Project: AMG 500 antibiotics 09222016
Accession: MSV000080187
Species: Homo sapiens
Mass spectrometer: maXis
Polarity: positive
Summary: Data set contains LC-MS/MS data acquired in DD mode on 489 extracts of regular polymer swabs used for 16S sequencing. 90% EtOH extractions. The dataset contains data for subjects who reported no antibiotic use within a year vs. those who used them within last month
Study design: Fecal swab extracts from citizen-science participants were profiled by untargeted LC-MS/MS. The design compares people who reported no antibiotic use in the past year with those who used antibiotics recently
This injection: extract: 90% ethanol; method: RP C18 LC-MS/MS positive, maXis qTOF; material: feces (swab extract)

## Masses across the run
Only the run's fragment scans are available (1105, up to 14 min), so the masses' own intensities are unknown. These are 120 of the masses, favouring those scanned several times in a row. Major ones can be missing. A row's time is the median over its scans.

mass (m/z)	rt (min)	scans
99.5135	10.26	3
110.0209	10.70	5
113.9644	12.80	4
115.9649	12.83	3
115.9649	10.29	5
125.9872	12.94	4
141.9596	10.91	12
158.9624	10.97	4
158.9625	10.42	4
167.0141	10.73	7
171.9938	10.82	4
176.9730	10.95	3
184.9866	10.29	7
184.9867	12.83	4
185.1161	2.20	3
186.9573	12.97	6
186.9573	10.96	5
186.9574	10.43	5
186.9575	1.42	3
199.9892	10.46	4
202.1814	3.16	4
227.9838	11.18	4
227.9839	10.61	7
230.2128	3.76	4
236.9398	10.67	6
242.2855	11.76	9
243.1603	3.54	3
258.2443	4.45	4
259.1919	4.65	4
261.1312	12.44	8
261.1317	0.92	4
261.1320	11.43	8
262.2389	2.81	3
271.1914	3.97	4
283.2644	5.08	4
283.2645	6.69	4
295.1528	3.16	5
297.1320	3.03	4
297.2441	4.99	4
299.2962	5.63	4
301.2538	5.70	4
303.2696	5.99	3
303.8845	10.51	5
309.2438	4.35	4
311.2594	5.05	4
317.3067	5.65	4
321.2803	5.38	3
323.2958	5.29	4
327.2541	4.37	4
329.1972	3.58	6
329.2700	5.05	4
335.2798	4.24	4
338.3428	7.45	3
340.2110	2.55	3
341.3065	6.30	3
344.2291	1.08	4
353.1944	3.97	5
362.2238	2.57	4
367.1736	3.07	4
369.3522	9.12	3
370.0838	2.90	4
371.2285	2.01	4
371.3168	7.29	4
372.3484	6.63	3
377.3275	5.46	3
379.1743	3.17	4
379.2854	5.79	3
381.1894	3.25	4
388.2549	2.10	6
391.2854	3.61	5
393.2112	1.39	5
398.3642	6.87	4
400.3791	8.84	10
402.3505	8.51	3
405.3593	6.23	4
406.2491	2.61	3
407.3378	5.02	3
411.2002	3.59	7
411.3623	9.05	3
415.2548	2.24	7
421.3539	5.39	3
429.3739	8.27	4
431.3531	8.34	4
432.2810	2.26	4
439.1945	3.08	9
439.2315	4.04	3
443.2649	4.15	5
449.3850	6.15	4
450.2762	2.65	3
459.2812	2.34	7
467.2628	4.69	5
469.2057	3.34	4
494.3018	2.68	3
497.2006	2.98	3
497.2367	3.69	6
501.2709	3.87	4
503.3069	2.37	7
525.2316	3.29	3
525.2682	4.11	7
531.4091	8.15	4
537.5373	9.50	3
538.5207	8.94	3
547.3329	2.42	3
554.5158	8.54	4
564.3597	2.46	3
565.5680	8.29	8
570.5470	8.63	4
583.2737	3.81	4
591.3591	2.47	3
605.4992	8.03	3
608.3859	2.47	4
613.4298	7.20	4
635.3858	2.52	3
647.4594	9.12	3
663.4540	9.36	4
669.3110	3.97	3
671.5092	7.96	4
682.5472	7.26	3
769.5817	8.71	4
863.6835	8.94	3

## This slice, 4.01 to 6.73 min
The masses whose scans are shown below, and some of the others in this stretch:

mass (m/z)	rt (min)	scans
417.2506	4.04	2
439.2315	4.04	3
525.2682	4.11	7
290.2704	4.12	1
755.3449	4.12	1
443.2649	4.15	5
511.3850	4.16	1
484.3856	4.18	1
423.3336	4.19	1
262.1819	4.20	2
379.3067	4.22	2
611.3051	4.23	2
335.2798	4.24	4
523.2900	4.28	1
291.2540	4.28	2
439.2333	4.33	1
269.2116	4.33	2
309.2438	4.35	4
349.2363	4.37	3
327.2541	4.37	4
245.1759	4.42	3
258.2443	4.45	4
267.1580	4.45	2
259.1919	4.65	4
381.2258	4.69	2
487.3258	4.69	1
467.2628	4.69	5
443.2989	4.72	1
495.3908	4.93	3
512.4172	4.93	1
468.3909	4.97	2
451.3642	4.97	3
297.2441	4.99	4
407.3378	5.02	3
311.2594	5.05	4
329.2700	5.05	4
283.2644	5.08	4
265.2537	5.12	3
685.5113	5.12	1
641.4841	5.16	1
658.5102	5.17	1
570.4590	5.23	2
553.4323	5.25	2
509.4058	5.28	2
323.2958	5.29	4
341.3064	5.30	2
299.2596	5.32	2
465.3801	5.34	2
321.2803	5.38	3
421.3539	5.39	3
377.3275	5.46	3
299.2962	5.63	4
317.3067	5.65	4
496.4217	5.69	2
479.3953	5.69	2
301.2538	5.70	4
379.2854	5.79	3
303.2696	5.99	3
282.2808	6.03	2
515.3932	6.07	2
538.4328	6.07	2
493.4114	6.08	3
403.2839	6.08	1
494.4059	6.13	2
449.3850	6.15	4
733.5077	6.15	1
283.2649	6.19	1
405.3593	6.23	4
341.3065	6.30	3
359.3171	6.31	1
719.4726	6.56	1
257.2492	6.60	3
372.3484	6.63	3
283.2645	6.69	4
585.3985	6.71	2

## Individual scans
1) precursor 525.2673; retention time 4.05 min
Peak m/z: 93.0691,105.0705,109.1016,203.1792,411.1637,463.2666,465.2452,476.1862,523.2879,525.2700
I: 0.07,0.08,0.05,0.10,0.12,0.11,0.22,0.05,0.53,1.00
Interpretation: Small ions: 109.1016 C8H13+, 105.0705 C8H9+. No formula scored well. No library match.

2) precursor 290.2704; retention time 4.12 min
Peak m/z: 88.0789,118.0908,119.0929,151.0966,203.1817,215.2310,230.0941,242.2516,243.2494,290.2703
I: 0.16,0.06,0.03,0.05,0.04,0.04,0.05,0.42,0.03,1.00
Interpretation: Best ion formula, uncertain: C16H36NO3+. This scan alone may not settle the call.

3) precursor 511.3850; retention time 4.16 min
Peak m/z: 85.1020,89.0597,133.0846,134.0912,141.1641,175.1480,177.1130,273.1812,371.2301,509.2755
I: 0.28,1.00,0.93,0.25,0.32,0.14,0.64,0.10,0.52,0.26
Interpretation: Best ion formula, uncertain: C26H55O9+.
Ranked candidates for C26H54O9 [M+H]+:
0.38 CCCCCCCCCCOCCOCCOCCOCCOCCOCCOCCOCCO
0.62 other
Assigned peaks:
371.2301 = C16H35O9+
177.1130 = C8H17O4+
141.1641 = C10H21+
89.0597 = C4H9O2+
85.1020 = C6H13+

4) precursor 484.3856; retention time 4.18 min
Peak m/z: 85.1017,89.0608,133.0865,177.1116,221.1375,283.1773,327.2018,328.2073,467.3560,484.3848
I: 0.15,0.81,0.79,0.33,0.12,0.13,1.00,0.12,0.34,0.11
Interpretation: Tentatively CCCCCCCCCCOCCOCCOCCOCCOCCOCCOCCO or a related isomer (C24H50O8, [M+NH4]+). Likely class: Organooxygen compounds.
Assigned peaks:
484.3848 = C24H54NO8+ (precursor)
327.2018 = C14H31O8+
283.1773 = C12H27O7+
133.0865 = C6H13O3+
89.0608 = C4H9O2+
85.1017 = C6H13+

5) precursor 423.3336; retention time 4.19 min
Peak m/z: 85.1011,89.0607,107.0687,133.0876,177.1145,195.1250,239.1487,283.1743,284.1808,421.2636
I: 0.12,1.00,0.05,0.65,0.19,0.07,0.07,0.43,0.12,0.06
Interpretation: Likely formula C22H46O7 ([M+H]+, ion C22H47O7+). This scan alone may not settle the call.
Ranked candidates for C22H46O7 [M+H]+:
0.28 CCCCCCCCCCOCCOCCOCCOCCOCCOCCO
0.04 CCCCCCC(CCC)OCCOCCOCCOCCOCCOCCO
0.68 other
Assigned peaks:
195.1250 = C8H19O5+
177.1145 = C8H17O4+
133.0876 = C6H13O3+
89.0607 = C4H9O2+
85.1011 = C6H13+

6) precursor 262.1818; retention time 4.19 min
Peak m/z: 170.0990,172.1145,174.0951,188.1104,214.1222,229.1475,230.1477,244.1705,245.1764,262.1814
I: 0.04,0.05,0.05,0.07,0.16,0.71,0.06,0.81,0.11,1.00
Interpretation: Best ion formula, uncertain: C16H24NO2+. This scan alone may not settle the call.
Assigned peaks:
262.1814 = C16H24NO2+ (precursor)
244.1705 = C16H22NO+ (H2O lost)
229.1475 = C15H19NO+•

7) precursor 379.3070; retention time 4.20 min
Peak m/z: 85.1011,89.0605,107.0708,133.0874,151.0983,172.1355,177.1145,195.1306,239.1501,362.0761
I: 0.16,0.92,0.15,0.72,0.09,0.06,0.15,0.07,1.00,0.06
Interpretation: Likely formula C20H42O6 ([M+H]+, ion C20H43O6+). Likely class: Organooxygen compounds.
Assigned peaks:
239.1501 = C10H23O6+
177.1145 = C8H17O4+
151.0983 = C6H15O4+
133.0874 = C6H13O3+
107.0708 = C4H11O3+
89.0605 = C4H9O2+
85.1011 = C6H13+

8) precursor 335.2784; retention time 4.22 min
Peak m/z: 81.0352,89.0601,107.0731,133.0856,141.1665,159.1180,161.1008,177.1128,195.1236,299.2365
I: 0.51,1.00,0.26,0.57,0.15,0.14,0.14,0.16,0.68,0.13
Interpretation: Best ion formula, uncertain: C18H39O5+.
Ranked candidates for C18H38O5 [M+H]+:
0.10 2-[2-[2-(2-decoxyethoxy)ethoxy]ethoxy]ethanol, CCCCCCCCCCOCCOCCOCCOCCO
0.06 2-[2-[2-(2-decan-2-yloxyethoxy)ethoxy]ethoxy]ethanol, CCCCCCCCC(C)OCCOCCOCCOCCO
0.84 other
Assigned peaks:
195.1236 = C8H19O5+
159.1180 = C12H15+

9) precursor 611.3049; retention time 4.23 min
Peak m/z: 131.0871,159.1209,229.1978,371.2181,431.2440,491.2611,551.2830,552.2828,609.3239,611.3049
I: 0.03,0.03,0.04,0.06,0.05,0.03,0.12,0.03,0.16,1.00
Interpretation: Neutral losses: C6H12O6 to 431.2440. Small ions: 131.0871 C10H11+. No formula scored well. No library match.

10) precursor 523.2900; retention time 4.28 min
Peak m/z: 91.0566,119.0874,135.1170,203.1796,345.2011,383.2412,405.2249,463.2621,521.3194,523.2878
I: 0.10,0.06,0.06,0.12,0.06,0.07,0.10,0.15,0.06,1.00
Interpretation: Small ions: 135.1170 C10H15+, 119.0874 C9H11+. No formula scored well. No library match.

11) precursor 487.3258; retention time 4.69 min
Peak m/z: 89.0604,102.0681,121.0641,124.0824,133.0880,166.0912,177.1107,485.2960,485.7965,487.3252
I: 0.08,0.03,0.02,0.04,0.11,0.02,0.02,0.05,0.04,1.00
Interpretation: Small ions: 89.0604 C4H9O2+. No formula scored well. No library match.

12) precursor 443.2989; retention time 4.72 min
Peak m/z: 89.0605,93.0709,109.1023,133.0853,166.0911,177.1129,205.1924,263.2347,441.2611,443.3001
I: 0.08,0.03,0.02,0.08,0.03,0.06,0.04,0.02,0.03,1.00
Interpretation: Small ions: 109.1023 C8H13+, 93.0709 C7H9+, 89.0605 C4H9O2+. No formula scored well. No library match.

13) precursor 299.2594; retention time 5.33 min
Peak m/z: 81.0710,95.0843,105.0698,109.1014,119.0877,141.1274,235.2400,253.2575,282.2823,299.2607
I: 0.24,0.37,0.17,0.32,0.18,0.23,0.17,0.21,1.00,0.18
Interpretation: Best ion formula, uncertain: C18H35O3+.

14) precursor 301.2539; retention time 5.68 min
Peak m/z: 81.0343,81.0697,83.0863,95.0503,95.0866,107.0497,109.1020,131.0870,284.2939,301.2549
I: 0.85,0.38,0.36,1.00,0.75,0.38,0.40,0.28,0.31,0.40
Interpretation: Best ion formula, uncertain: C21H33O+.
Ranked candidates for C21H32O [M+H]+:
0.10 Allylestrenol, C=CCC1(O)CCC2C3CCC4=CCCCC4C3CCC21C
0.90 other
Assigned peaks:
301.2549 = C21H33O+ (precursor)
131.0870 = C10H11+
109.1020 = C8H13+
107.0497 = C7H7O+
95.0866 = C7H11+
95.0503 = C6H7O+
83.0863 = C6H11+
81.0697 = C6H9+
81.0343 = C5H5O+

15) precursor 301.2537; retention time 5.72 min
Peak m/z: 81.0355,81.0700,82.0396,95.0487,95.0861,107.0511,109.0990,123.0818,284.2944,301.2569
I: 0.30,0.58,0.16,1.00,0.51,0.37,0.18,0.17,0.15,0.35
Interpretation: Best ion formula, uncertain: C21H33O+. This scan alone may not settle the call.

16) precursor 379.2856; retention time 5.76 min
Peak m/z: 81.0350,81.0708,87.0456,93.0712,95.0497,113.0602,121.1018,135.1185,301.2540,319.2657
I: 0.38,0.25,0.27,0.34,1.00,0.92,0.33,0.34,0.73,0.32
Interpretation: Tentatively Persenone A, CCCCCC=CCC=CCCCCCC=CC(=O)CC(O)COC(C)=O or a related isomer (C23H38O4, [M+H]+).
Assigned peaks:
319.2657 = C21H35O2+ (C2H4O2 lost)
301.2540 = C21H33O+ (C2H6O3 lost)
135.1185 = C10H15+
121.1018 = C9H13+
113.0602 = C6H9O2+
95.0497 = C6H7O+
93.0712 = C7H9+
87.0456 = C4H7O2+
81.0708 = C6H9+
81.0350 = C5H5O+

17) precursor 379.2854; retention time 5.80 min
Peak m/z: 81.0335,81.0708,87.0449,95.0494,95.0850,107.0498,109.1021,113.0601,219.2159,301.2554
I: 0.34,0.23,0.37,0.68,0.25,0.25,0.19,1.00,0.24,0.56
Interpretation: Tentatively Persenone A, CCCCCC=CCC=CCCCCCC=CC(=O)CC(O)COC(C)=O or a related isomer (C23H38O4, [M+H]+).
Assigned peaks:
301.2554 = C21H33O+ (C2H6O3 lost)
113.0601 = C6H9O2+
109.1021 = C8H13+
107.0498 = C7H7O+
95.0494 = C6H7O+
87.0449 = C4H7O2+
81.0708 = C6H9+
81.0335 = C5H5O+

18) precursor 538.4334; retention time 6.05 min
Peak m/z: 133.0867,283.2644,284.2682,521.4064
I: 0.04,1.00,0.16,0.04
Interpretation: [M+NH4]+ of C28H56O8; probably CCCCCCCCCCCCCCCC(=O)OCCOCCOCCOCCOCCOCCO or a near isomer. Likely class: Fatty Acyls.
Assigned peaks:
283.2644 = C18H35O2+

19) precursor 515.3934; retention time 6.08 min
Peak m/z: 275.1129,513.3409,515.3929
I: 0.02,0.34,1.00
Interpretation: Ion formula C27H56NaO7+; adduct and structure open. This ion alone may not settle the call.

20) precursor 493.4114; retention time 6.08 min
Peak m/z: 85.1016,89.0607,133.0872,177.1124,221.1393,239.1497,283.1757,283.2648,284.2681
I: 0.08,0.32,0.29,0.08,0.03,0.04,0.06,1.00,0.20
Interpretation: Likely formula C27H56O7 ([M+H]+, ion C27H57O7+). Much of the strong signal is not assigned to this ion.

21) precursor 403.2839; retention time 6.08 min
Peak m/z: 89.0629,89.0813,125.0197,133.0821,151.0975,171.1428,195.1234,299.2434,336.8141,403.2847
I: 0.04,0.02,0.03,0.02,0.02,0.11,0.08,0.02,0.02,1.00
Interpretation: No formula scored well. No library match.

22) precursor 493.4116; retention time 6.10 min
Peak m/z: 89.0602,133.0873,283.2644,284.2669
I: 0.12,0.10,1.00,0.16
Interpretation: Best ion formula, uncertain: C27H57O7+. This scan alone may not settle the call. Much of the strong signal is not assigned to this ion.

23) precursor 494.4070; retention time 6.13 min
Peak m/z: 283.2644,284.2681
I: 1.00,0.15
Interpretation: Ion formula C26H56NO7+; adduct and structure open. Much of the strong signal is not assigned to this ion.

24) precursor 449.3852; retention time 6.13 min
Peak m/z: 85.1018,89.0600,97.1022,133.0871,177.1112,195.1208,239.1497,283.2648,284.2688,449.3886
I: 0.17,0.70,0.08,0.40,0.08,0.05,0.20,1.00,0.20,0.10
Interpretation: Ion formula C25H53O6+; adduct and structure open. Likely class: Organooxygen compounds.
Assigned peaks:
449.3886 = C25H53O6+ (precursor)
239.1497 = C10H23O6+
97.1022 = C7H13+
85.1018 = C6H13+

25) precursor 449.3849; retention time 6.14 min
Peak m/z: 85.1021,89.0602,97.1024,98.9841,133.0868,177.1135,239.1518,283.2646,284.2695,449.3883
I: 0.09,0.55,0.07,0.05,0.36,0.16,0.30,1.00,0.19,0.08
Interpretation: Ion formula C25H53O6+; adduct and structure open. Likely class: Organooxygen compounds.
Assigned peaks:
449.3883 = C25H53O6+ (precursor)
239.1518 = C10H23O6+
97.1024 = C7H13+
85.1021 = C6H13+

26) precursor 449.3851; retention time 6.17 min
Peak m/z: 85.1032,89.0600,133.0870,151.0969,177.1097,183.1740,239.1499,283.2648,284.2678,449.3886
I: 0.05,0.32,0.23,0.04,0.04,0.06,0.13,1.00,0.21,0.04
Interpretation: Best ion formula, uncertain: C25H53O6+. This scan alone may not settle the call. Much of the strong signal is not assigned to this ion.

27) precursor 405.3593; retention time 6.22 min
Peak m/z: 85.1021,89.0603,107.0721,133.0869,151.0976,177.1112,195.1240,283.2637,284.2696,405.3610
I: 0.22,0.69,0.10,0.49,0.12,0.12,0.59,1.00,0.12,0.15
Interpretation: Best ion formula, uncertain: C23H49O5+. Likely class: Organooxygen compounds.
Assigned peaks:
405.3610 = C23H49O5+ (precursor)
195.1240 = C8H19O5+
151.0976 = C6H15O4+
107.0721 = C4H11O3+
85.1021 = C6H13+

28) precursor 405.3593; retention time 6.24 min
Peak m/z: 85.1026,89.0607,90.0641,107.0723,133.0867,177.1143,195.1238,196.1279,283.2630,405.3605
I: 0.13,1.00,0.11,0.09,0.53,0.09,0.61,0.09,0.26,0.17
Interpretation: Tentatively 2-[2-[2-(2-pentadecoxyethoxy)ethoxy]ethoxy]ethanol, CCCCCCCCCCCCCCCOCCOCCOCCOCCO or a related isomer (C23H48O5, [M+H]+). Likely class: Organooxygen compounds.
Assigned peaks:
405.3605 = C23H49O5+ (precursor)
195.1238 = C8H19O5+
85.1026 = C6H13+

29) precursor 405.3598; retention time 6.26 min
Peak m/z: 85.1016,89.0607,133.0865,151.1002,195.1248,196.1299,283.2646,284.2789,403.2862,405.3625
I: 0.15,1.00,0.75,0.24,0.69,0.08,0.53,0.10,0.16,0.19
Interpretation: Tentatively 2-[2-[2-(2-pentadecoxyethoxy)ethoxy]ethoxy]ethanol, CCCCCCCCCCCCCCCOCCOCCOCCOCCO or a related isomer (C23H48O5, [M+H]+). Likely class: Organooxygen compounds.
Assigned peaks:
405.3625 = C23H49O5+ (precursor)
195.1248 = C8H19O5+
85.1016 = C6H13+

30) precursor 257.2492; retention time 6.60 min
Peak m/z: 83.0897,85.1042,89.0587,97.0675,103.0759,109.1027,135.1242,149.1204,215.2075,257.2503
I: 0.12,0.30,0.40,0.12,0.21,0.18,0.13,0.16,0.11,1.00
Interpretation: Likely formula C16H32O2 ([M+H]+, ion C16H33O2+).

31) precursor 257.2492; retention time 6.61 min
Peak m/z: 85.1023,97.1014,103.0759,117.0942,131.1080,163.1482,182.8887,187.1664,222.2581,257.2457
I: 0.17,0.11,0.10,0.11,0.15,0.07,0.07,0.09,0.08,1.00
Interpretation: Small ions: 131.1080 C7H15O2+, 97.1014 C7H13+, 85.1023 C6H13+. No formula scored well. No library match.

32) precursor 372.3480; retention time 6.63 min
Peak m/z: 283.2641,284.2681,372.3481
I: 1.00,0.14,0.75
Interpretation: [M]+ of C22H46NO3; probably 2-hexadecanoyloxyethyl-(2-hydroxyethyl)-dimethylazanium, CCCCCCCCCCCCCCCC(=O)OCC[N+](C)(C)CCO or a near isomer.
Assigned peaks:
372.3481 = C22H46NO3+ (precursor)
283.2641 = C18H35O2+ (C4H11NO lost)

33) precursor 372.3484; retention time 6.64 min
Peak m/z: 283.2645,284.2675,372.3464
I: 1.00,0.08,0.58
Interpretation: Tentative formulas, best first: C22H46NO3+, score 0.69. The first would be C22H45NO3 as [M+H]+. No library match.

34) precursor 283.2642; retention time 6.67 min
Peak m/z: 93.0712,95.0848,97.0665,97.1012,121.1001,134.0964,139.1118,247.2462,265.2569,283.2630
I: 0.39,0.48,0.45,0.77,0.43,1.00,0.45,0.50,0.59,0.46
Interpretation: Ion formula C18H35O2+; adduct and structure open. This scan alone may not settle the call.

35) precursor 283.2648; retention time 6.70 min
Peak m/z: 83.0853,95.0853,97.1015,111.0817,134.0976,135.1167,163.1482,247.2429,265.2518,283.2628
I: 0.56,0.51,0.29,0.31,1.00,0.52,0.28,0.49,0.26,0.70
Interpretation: Likely formula C18H34O2 ([M+H]+, ion C18H35O2+).

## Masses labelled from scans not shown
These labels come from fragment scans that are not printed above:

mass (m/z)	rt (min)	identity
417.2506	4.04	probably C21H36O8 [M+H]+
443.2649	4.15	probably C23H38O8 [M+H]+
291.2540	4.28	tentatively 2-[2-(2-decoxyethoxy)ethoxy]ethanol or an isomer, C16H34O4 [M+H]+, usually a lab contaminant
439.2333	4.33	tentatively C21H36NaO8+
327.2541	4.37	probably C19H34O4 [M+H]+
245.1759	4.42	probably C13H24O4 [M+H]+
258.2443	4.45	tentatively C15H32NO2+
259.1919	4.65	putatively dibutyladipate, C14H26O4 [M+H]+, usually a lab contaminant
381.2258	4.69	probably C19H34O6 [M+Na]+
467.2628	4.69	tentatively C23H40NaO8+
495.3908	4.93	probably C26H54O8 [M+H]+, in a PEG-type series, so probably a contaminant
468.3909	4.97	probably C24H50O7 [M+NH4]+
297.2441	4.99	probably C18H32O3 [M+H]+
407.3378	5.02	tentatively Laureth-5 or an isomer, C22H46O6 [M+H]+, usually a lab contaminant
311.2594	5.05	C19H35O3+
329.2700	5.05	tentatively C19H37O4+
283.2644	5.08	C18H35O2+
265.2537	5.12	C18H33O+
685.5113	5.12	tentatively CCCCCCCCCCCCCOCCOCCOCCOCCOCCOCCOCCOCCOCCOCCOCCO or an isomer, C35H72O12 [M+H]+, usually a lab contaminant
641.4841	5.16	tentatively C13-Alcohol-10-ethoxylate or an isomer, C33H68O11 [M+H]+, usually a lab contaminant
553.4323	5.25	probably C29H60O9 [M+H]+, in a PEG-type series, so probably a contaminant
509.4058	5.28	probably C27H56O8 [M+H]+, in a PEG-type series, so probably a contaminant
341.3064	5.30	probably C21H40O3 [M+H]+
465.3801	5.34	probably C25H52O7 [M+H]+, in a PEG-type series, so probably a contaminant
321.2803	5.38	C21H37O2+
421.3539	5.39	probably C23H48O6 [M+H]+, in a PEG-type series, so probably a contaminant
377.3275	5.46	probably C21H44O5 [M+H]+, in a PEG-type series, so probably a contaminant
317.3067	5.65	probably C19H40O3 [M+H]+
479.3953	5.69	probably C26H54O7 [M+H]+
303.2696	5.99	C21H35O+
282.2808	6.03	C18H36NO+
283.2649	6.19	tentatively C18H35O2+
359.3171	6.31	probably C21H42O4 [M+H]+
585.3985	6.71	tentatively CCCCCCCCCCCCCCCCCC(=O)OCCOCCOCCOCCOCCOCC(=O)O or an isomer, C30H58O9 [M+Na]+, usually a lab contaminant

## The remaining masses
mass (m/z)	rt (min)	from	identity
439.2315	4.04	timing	probably [M+Na]+ of the molecule that gives 417.2506 (C21H36O8)
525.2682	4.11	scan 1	unassigned
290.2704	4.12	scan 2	tentatively C16H36NO3+
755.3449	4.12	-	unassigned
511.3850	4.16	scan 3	tentatively C26H55O9+, in a PEG-type series, so probably a contaminant
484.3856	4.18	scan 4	tentatively CCCCCCCCCCOCCOCCOCCOCCOCCOCCOCCO or an isomer, C24H50O8 [M+NH4]+, usually a lab contaminant
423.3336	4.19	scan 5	probably C22H46O7 [M+H]+, in a PEG-type series, so probably a contaminant
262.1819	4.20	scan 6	tentatively C16H24NO2+
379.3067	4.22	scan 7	probably C20H42O6 [M+H]+, in a PEG-type series, so probably a contaminant
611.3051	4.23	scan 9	unassigned
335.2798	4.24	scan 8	tentatively C18H39O5+, in a PEG-type series, so probably a contaminant
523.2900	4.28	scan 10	unassigned
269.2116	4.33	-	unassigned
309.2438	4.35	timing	probably [M+H-H2O]+ of the molecule that gives 327.2541 (C19H34O4)
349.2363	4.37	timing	probably [M+Na]+ of the molecule that gives 327.2541 (C19H34O4)
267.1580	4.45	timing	probably [M+Na]+ of the molecule that gives 245.1759 (C13H24O4)
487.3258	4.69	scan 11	unassigned
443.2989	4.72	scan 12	unassigned
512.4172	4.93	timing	probably [M+NH4]+ of the molecule that gives 495.3908 (C26H54O8), in a PEG-type series, so probably a contaminant
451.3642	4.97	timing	probably [M+H]+ of the molecule that gives 468.3909 (C24H50O7)
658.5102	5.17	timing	probably [M+NH4]+ of the molecule that gives 641.4841 (tentatively C13-Alcohol-10-ethoxylate or an isomer), usually a lab contaminant
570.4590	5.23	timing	probably [M+NH4]+ of the molecule that gives 553.4323 (C29H60O9), in a PEG-type series, so probably a contaminant
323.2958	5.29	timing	probably [M+H-H2O]+ of the molecule that gives 341.3064 (C21H40O3)
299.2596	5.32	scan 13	tentatively C18H35O3+
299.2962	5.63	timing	probably [M+H-H2O]+ of the molecule that gives 317.3067 (C19H40O3)
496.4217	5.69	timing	probably [M+NH4]+ of the molecule that gives 479.3953 (C26H54O7)
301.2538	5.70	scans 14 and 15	tentatively C21H33O+
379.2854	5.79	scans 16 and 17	tentatively Persenone A or an isomer, C23H38O4 [M+H]+
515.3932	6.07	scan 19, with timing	probably [M+Na]+ of the molecule that gives 493.4114 (C27H56O7)
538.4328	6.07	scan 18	likely CCCCCCCCCCCCCCCC(=O)OCCOCCOCCOCCOCCOCCO or an isomer, C28H56O8 [M+NH4]+, usually a lab contaminant
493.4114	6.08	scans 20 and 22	probably C27H56O7 [M+H]+ (the spectrum may be mixed)
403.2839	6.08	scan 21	unassigned
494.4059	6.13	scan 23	probably C26H56NO7+ (the spectrum may be mixed)
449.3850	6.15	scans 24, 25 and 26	C25H53O6+
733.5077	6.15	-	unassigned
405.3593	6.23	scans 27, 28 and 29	tentatively 2-[2-[2-(2-pentadecoxyethoxy)ethoxy]ethoxy]ethanol or an isomer, C23H48O5 [M+H]+, usually a lab contaminant
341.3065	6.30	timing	probably [M+H-H2O]+ of the molecule that gives 359.3171 (C21H42O4)
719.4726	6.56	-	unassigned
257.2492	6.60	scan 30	probably C16H32O2 [M+H]+
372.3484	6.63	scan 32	likely 2-hexadecanoyloxyethyl-(2-hydroxyethyl)-dimethylazanium or an isomer, C22H46NO3 [M]+
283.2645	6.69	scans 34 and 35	probably C18H34O2 [M+H]+

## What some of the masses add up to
- At 4.04 min, 2 masses probably come from one molecule, C21H36O8: 417.2506 [M+H]+ and 439.2315 [M+Na]+.
- At 4.37 min, 3 masses probably come from one molecule, C19H34O4: 327.2541 [M+H]+, 349.2363 [M+Na]+ and 309.2438 [M+H-H2O]+.
- At 4.42 min, 2 masses probably come from one molecule, C13H24O4: 245.1759 [M+H]+ and 267.1580 [M+Na]+.
- At 4.93 min, 2 masses probably come from one molecule, C26H54O8, in a PEG-type series, so probably a contaminant: 495.3908 [M+H]+ and 512.4172 [M+NH4]+.
- At 4.97 min, 2 masses probably come from one molecule, C24H50O7: 468.3909 [M+NH4]+ and 451.3642 [M+H]+.
- At 5.16 min, 2 masses probably come from one molecule, tentatively C13-Alcohol-10-ethoxylate or an isomer (C33H68O11), usually a lab contaminant: 641.4841 [M+H]+ and 658.5102 [M+NH4]+.
- At 5.25 min, 2 masses probably come from one molecule, C29H60O9, in a PEG-type series, so probably a contaminant: 553.4323 [M+H]+ and 570.4590 [M+NH4]+.
- At 5.30 min, 2 masses probably come from one molecule, C21H40O3: 341.3064 [M+H]+ and 323.2958 [M+H-H2O]+.
- At 5.65 min, 2 masses probably come from one molecule, C19H40O3: 317.3067 [M+H]+ and 299.2962 [M+H-H2O]+.
- At 5.69 min, 2 masses probably come from one molecule, C26H54O7: 479.3953 [M+H]+ and 496.4217 [M+NH4]+.
- At 6.08 min, 2 masses probably come from one molecule, C27H56O7: 493.4114 [M+H]+ and 515.3932 [M+Na]+.
- At 6.31 min, 2 masses probably come from one molecule, C21H42O4: 359.3171 [M+H]+ and 341.3065 [M+H-H2O]+.